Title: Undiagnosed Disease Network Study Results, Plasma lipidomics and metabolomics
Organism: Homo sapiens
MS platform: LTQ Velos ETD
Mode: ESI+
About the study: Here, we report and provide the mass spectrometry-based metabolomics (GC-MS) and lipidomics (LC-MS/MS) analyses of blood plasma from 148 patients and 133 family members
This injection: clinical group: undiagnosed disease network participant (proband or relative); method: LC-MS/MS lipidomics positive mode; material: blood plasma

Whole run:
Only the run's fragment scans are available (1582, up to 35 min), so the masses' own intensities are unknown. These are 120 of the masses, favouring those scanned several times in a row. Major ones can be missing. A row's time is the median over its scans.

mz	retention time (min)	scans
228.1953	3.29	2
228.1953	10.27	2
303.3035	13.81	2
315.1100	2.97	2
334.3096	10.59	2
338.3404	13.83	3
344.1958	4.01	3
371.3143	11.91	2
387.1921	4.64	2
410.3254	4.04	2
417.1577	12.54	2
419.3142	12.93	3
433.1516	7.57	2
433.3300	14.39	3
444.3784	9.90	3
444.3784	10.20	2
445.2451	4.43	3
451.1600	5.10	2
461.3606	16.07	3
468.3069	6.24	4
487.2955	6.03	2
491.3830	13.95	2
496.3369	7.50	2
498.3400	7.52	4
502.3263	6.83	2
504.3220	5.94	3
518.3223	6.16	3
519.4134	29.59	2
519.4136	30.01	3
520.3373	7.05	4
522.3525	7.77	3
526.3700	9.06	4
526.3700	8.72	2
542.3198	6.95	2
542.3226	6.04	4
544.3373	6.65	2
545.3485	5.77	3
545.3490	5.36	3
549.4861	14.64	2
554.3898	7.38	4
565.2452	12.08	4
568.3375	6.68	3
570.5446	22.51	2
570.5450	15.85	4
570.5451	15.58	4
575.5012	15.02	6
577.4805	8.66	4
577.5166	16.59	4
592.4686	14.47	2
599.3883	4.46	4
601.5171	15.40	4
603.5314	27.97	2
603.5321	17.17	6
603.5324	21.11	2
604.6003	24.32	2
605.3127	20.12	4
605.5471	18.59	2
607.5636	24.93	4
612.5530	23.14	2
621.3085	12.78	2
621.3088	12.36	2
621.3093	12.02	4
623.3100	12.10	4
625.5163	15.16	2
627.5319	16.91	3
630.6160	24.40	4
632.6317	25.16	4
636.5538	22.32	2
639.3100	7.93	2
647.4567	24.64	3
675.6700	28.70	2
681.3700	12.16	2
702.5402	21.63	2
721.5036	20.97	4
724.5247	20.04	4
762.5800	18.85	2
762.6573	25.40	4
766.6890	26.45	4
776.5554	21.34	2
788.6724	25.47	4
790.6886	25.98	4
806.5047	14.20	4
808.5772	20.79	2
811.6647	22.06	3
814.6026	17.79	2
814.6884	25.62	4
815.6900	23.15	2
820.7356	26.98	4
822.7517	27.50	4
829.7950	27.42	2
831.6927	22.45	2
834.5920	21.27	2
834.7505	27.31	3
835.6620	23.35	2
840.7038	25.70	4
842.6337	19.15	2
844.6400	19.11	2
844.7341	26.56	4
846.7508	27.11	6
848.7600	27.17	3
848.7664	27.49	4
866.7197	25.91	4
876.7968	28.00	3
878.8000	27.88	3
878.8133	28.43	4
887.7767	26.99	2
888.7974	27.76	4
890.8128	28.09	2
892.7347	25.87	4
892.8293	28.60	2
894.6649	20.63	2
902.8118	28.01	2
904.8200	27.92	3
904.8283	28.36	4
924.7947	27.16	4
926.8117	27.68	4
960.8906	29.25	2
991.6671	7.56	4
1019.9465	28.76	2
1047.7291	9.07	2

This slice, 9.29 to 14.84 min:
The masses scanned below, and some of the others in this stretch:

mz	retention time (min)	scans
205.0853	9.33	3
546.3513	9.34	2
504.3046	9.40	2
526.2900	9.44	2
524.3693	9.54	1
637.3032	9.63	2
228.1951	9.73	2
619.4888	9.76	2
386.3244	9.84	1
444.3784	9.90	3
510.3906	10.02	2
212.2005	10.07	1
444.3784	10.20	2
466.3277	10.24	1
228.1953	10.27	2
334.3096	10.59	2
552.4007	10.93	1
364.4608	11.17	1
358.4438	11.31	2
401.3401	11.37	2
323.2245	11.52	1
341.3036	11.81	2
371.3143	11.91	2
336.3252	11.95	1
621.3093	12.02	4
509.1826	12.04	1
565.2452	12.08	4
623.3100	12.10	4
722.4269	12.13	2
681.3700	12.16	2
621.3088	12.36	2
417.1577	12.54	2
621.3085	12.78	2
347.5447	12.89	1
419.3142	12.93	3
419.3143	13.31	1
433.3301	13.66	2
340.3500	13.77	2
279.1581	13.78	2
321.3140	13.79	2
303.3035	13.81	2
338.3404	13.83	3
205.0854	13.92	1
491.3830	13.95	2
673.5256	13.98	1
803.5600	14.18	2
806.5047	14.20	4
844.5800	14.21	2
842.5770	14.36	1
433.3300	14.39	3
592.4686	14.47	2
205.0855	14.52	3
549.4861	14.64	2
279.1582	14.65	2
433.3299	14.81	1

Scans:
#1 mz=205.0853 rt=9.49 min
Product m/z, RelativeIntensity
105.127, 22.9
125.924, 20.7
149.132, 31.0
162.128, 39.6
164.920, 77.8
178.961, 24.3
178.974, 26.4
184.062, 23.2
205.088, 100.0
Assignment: Best ion formula, uncertain: C12H13O3+. A better scan would help confirm this.

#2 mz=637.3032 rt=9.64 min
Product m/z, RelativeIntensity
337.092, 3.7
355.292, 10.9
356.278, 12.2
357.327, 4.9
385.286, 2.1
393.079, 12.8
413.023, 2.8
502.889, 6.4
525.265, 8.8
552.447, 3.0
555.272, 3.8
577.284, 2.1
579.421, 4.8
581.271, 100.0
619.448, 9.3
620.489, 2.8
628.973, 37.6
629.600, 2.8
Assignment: Best ion formula, uncertain: C33H51O8P2+. A better scan would help confirm this. Much of the strong signal is not assigned to this ion.

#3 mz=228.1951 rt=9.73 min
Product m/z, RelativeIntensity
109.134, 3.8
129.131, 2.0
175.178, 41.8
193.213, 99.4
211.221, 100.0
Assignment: The ion is C13H26NO2+. A better scan would help confirm this. Much of the strong signal is not assigned to this ion.

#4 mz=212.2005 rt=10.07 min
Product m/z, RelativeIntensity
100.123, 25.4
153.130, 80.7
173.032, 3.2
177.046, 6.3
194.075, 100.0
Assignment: Best ion formula, uncertain: C13H26NO+. Much of the strong signal is not assigned to this ion.

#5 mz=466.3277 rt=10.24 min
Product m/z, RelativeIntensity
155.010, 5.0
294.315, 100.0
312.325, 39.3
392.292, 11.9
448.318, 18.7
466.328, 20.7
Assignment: C23H49NO6P+; most likely C23H48NO6P as [M+H]+. No structure assigned. Class: Glycerophospholipids.
Peaks:
  155.010 C3H8O5P+
  294.315 C20H40N+ (loss of C3H9O6P)
  312.325 C20H42NO+ (loss of C3H7O5P)
  392.292 C20H43NO4P+ (loss of C3H6O2)
  448.318 C23H47NO5P+ (loss of H2O)
  466.328 precursor

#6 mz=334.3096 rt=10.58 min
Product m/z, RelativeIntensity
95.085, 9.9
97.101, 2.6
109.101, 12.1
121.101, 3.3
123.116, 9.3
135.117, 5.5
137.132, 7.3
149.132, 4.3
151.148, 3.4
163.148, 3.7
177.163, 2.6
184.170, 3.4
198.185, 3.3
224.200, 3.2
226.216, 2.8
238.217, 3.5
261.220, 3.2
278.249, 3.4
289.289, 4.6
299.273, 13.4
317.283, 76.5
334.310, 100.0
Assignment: The ion is C22H40NO+.
Peaks:
  95.085 C7H11+
  109.101 C8H13+
  121.101 C9H13+
  123.116 C9H15+
  135.117 C10H15+ (loss of C12H25NO)
  137.132 C10H17+ (loss of C12H23NO)
  149.132 C11H17+ (loss of C11H23NO)
  151.148 C11H19+ (loss of C11H21NO)
  163.148 C12H19+ (loss of C10H21NO)
  184.170 C11H22NO+ (loss of C11H18)
  198.185 C12H24NO+ (loss of C10H16)
  224.200 C14H26NO+ (loss of C8H14)
  238.217 C15H28NO+ (loss of C7H12)
  261.220 C18H29O+ (loss of C4H11N)
  278.249 C18H32NO+ (loss of C4H8)
  289.289 C21H37+ (loss of CH3NO)
  299.273 C22H35+ (loss of H2O + NH3)
  317.283 C22H37O+ (loss of NH3)
  334.310 precursor

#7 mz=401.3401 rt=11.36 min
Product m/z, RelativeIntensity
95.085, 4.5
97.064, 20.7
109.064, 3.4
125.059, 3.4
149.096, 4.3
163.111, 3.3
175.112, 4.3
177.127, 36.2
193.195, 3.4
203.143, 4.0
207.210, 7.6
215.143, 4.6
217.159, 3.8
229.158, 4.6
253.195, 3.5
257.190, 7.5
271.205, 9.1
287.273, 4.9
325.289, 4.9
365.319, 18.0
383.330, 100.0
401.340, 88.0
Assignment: Level 3: C27H44O2 | [M+H]+ | 7-alpha-hydroxy-4-cholesten-3-one or isomer | CC(C)CCCC(C)C1CCC2C3C(O)CC4=CC(=O)CCC4(C)C3CCC12C The isomer 7alpha-Hydroxy-4-cholesten-3-one (CC(C)CCCC(C)C1CCC2C3C(O)C=C4CC(=O)CCC4(C)C3CCC12C) fits about as well.
Peaks:
  95.085 C7H11+
  97.064 C6H9O+
  125.059 C7H9O2+
  149.096 C10H13O+
  163.111 C11H15O+
  175.112 C12H15O+
  177.127 C12H17O+
  193.195 C14H25+
  203.143 C14H19O+ (loss of C13H26O)
  207.210 C15H27+ (loss of C12H18O2)
  217.159 C15H21O+ (loss of C12H24O)
  229.158 C16H21O+ (loss of C11H24O)
  257.190 C18H25O+ (loss of C9H20O)
  271.205 C19H27O+ (loss of C8H18O)
  287.273 C21H35+ (loss of C6H10O2)
  325.289 C24H37+ (loss of C3H8O2)
  365.319 C27H41+ (loss of 2 H2O)
  383.330 C27H43O+ (loss of H2O)
  401.340 precursor

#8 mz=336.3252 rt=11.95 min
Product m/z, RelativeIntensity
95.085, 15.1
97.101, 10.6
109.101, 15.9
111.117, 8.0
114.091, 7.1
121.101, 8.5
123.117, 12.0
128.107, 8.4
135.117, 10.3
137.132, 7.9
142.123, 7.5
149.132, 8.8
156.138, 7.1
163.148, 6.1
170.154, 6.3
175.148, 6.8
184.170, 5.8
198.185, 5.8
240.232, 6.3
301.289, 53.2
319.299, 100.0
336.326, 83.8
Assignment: The ion is C22H42NO+.
Peaks:
  95.085 C7H11+
  97.101 C7H13+
  109.101 C8H13+
  111.117 C8H15+
  114.091 C6H12NO+
  121.101 C9H13+
  123.117 C9H15+
  128.107 C7H14NO+
  135.117 C10H15+
  137.132 C10H17+ (loss of C12H25NO)
  142.123 C8H16NO+ (loss of C14H26)
  149.132 C11H17+ (loss of C11H25NO)
  156.138 C9H18NO+ (loss of C13H24)
  163.148 C12H19+ (loss of C10H23NO)
  170.154 C10H20NO+ (loss of C12H22)
  175.148 C13H19+
  184.170 C11H22NO+ (loss of C11H20)
  198.185 C12H24NO+ (loss of C10H18)
  240.232 C15H30NO+ (loss of C7H12)
  301.289 C22H37+ (loss of H2O + NH3)
  319.299 C22H39O+ (loss of NH3)
  336.326 precursor

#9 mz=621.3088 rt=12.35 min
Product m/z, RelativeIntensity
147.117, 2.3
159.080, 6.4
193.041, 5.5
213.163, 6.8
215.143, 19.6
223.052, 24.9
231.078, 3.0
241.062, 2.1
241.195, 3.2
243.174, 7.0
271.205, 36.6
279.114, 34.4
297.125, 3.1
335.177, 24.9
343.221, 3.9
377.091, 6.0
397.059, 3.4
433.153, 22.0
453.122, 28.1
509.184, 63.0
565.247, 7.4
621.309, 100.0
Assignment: C33H51O7P2+; most likely C33H50O7P2 as [M+H]+. No structure assigned. Class: Benzene and substituted derivatives.
Peaks:
  159.080 C11H11O+
  213.163 C16H21+
  215.143 C15H19O+
  223.052 C11H12O3P+
  231.078 C10H16O4P+
  241.195 C18H25+
  243.174 C17H23O+
  271.205 C19H27O+
  279.114 C15H20O3P+
  297.125 C15H22O4P+
  335.177 C19H28O3P+
  377.091 C15H23O7P2+
  397.059 C17H19O7P2+
  433.153 C19H31O7P2+ (loss of C14H20)
  453.122 C21H27O7P2+ (loss of C12H24)
  509.184 C25H35O7P2+ (loss of C8H16)
  565.247 C29H43O7P2+ (loss of C4H8)
  621.309 precursor

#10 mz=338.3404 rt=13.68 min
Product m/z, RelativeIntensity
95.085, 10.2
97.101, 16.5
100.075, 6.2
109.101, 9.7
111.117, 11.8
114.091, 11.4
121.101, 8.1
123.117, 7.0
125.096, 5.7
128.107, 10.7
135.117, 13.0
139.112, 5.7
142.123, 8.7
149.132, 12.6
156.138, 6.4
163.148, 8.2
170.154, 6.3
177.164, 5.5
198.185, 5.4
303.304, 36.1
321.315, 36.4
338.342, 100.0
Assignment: FA 22:1 amide, C22H43NO, [M+H]+ (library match).
Peaks:
  97.101 C7H13+
  109.101 C8H13+
  111.117 C8H15+
  114.091 C6H12NO+
  121.101 C9H13+
  123.117 C9H15+
  128.107 C7H14NO+
  135.117 C10H15+
  139.112 C9H15O+ (loss of C13H29N)
  142.123 C8H16NO+ (loss of C14H28)
  149.132 C11H17+
  156.138 C9H18NO+ (loss of C13H26)
  163.148 C12H19+
  170.154 C10H20NO+ (loss of C12H24)
  177.164 C13H21+
  198.185 C12H24NO+ (loss of C10H20)
  303.304 C22H39+ (loss of H2O + NH3)
  321.315 C22H41O+ (loss of NH3)
  338.342 precursor

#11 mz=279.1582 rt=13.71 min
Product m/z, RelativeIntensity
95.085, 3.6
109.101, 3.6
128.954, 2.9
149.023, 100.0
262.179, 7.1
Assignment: C16H23O4+; most likely C16H22O4 as [M+H]+. No structure assigned. Class: Benzene and substituted derivatives.
Peaks:
  149.023 C8H5O3+ (loss of C8H18O)

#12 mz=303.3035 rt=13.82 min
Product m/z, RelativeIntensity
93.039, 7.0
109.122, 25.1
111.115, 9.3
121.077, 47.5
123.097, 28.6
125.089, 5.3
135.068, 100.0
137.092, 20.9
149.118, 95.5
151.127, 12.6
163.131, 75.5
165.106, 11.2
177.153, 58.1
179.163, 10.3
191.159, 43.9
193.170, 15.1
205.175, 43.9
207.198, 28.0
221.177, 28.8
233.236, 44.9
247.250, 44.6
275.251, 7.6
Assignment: The ion is C22H39+. A better scan would help confirm this. Much of the strong signal is not assigned to this ion.

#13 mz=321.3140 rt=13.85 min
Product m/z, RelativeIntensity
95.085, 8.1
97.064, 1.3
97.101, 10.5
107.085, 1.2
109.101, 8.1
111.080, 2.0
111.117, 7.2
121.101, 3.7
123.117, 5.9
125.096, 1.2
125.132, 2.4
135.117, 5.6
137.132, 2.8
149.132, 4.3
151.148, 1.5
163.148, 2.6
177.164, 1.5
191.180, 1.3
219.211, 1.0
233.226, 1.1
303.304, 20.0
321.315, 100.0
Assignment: Elutes with scan 10, and the two masses fit one molecule, C22H43NO, as [M+H]+ there and [M+H-NH3]+ here. That would make the ion C22H41O+.
Peaks:
  95.085 C7H11+
  97.064 C6H9O+
  97.101 C7H13+
  107.085 C8H11+
  109.101 C8H13+
  111.080 C7H11O+
  111.117 C8H15+
  121.101 C9H13+
  123.117 C9H15+ (loss of C13H26O)
  125.096 C8H13O+ (loss of C14H28)
  125.132 C9H17+ (loss of C13H24O)
  135.117 C10H15+ (loss of C12H26O)
  137.132 C10H17+ (loss of C12H24O)
  149.132 C11H17+ (loss of C11H24O)
  151.148 C11H19+ (loss of C11H22O)
  163.148 C12H19+ (loss of C10H22O)
  177.164 C13H21+ (loss of C9H20O)
  191.180 C14H23+ (loss of C8H18O)
  219.211 C16H27+ (loss of C6H14O)
  233.226 C17H29+ (loss of C5H12O)
  303.304 C22H39+ (loss of H2O)
  321.315 precursor

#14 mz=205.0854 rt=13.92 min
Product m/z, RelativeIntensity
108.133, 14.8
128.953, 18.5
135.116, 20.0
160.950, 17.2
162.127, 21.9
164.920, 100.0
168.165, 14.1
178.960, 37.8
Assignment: Likely inorganic or metal-containing ion. A better scan would help confirm this.

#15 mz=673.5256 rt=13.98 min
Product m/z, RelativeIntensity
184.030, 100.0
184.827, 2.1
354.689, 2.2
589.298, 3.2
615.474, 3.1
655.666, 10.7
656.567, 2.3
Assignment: Probably SM 32:2;O2, C37H73N2O6P, as [M+H]+. A better scan would help confirm this.

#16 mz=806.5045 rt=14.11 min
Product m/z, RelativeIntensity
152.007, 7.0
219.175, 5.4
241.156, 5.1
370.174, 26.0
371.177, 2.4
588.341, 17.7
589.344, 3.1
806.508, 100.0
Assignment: [M+Na]+ of C48H69N3O6; a weak lead is CC(C)Cc1cc(Cn2c(=O)n(Cc3cc(CC(C)C)c(O)c(C(C)(C)C)c3)c(=O)n(Cc3cc(CC(C)C)c(O)c(C(C)(C)C)c3)c2=O)cc(C(C)(C)C)c1O or something close to it.
Peaks:
  152.007 C3H3N3NaO3+
  219.175 C15H23O+
  241.156 C15H22NaO+
  806.508 precursor

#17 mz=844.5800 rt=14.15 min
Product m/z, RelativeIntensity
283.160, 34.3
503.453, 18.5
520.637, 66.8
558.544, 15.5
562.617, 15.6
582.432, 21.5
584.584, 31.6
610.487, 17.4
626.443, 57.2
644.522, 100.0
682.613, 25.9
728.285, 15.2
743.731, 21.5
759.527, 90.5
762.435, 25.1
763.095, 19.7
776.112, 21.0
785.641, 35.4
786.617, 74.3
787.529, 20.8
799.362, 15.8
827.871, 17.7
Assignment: Best ion formula, uncertain: C49H83NO8P+. A better scan would help confirm this.

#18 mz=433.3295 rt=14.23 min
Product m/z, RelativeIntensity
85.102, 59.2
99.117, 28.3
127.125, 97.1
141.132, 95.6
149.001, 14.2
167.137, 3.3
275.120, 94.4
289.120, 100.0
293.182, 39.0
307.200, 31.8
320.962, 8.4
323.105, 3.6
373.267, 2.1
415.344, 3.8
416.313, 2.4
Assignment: Best ion formula, uncertain: C27H45O4+. A better scan would help confirm this. Much of the strong signal is not assigned to this ion.

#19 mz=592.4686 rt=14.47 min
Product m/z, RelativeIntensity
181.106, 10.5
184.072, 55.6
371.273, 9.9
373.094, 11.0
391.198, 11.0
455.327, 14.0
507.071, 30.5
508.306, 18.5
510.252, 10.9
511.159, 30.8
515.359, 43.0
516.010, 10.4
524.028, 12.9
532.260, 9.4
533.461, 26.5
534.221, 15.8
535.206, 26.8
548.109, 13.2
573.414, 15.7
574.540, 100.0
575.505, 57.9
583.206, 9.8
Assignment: The ion is C32H67NO6P+. A better scan would help confirm this. Much of the strong signal is not assigned to this ion.

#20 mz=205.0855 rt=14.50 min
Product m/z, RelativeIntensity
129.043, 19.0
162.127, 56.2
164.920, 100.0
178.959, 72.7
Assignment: Likely inorganic or metal-containing ion. A better scan would help confirm this.

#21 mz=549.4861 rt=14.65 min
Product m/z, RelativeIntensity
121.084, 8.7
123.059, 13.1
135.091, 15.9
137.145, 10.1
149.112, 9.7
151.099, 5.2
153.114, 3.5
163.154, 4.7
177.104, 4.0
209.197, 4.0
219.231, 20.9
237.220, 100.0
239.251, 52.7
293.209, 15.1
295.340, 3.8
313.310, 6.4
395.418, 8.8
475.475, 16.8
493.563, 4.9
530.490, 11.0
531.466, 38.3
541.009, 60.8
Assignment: The ion is C35H65O4+. A better scan would help confirm this.

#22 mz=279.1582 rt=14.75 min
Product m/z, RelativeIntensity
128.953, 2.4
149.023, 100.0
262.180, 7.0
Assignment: C16H23O4+; most likely C16H22O4 as [M+H]+. No structure assigned. Class: Benzene and substituted derivatives. A better scan would help confirm this.
Structure candidates for C16H22O4 [M+H]+, most likely first:
  Dibutyl phthalate, CCCCOC(=O)c1ccccc1C(=O)OCCCC, p=0.27
  Diisobutyl phthalate, CC(C)COC(=O)c1ccccc1C(=O)OCC(C)C, p=0.07
  Octyl hydrogen phthalate, CCCCCCCCOC(=O)c1ccccc1C(=O)O, p=0.05
  other, p=0.61
Peaks:
  149.023 C8H5O3+ (loss of C8H18O)

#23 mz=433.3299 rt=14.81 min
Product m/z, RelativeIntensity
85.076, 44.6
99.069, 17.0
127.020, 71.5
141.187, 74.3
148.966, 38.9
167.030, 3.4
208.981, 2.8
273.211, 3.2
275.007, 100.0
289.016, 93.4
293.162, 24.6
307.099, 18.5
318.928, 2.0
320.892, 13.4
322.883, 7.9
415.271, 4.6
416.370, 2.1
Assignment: Best ion formula, uncertain: C27H45O4+. A better scan would help confirm this. Much of the strong signal is not assigned to this ion.

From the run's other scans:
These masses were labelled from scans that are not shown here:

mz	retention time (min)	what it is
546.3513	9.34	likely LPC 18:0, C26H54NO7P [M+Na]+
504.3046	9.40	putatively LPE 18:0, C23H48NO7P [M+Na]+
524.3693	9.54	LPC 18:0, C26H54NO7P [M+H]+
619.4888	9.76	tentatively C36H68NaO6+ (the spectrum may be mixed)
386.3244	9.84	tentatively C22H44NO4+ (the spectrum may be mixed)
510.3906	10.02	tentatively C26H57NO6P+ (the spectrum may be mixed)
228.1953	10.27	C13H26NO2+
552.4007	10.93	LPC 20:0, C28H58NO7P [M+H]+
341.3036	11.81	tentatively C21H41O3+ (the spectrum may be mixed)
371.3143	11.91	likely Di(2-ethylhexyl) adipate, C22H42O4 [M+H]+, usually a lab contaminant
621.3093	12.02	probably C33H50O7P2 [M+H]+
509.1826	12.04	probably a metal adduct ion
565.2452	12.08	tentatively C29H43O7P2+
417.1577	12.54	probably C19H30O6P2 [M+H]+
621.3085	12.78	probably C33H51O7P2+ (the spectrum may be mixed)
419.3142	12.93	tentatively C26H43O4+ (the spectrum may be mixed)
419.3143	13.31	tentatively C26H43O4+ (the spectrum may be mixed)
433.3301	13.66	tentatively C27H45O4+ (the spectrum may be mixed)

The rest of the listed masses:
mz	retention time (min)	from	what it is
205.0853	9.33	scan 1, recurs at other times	tentatively C12H13O3+ (perhaps background, or a peak's tail)
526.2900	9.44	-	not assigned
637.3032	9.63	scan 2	tentatively C33H51O8P2+ (the spectrum may be mixed)
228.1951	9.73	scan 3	probably C13H26NO2+ (the spectrum may be mixed)
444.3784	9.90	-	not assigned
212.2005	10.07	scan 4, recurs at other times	tentatively C13H26NO+ (the spectrum may be mixed) (perhaps background, or a peak's tail)
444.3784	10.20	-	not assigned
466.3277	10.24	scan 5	probably C23H48NO6P [M+H]+
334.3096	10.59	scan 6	C22H40NO+
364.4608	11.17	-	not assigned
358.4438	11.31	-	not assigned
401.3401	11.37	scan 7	tentatively 7-alpha-hydroxy-4-cholesten-3-one or an isomer, C27H44O2 [M+H]+
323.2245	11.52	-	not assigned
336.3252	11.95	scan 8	C22H42NO+
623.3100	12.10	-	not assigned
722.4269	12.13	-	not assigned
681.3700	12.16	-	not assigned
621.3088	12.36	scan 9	probably C33H50O7P2 [M+H]+
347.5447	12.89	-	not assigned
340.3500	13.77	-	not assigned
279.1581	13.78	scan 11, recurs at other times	probably C16H22O4 [M+H]+ (perhaps background, or a peak's tail)
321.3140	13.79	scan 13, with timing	probably [M+H-NH3]+ of the molecule that gives 338.3404 (putatively FA 22:1 amide), usually a lab contaminant
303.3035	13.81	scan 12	probably C22H39+ (the spectrum may be mixed)
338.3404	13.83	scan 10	putatively FA 22:1 amide, C22H43NO [M+H]+, usually a lab contaminant
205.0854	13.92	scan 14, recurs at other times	probably an inorganic or metal-containing ion (perhaps background, or a peak's tail)
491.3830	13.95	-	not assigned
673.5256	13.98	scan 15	likely SM 32:2;O2, C37H73N2O6P [M+H]+
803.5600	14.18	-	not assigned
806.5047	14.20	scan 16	tentatively CC(C)Cc1cc(Cn2c(=O)n(Cc3cc(CC(C)C)c(O)c(C(C)(C)C)c3)c(=O)n(Cc3cc(CC(C)C)c(O)c(C(C)(C)C)c3)c2=O)cc(C(C)(C)C)c1O or an isomer, C48H69N3O6 [M+Na]+, usually a lab contaminant
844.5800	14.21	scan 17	tentatively C49H83NO8P+
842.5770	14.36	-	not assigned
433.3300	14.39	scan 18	tentatively C27H45O4+ (the spectrum may be mixed)
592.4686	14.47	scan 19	probably C32H67NO6P+ (the spectrum may be mixed)
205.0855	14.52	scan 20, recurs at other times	probably an inorganic or metal-containing ion (perhaps background, or a peak's tail)
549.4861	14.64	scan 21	probably C35H65O4+
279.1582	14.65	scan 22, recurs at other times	probably C16H22O4 [M+H]+ (perhaps background, or a peak's tail)
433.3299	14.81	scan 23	tentatively C27H45O4+ (the spectrum may be mixed)

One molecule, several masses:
- At 13.83 min, 2 masses probably come from one molecule, putatively FA 22:1 amide (C22H43NO), usually a lab contaminant: 338.3404 [M+H]+ and 321.3140 [M+H-NH3]+.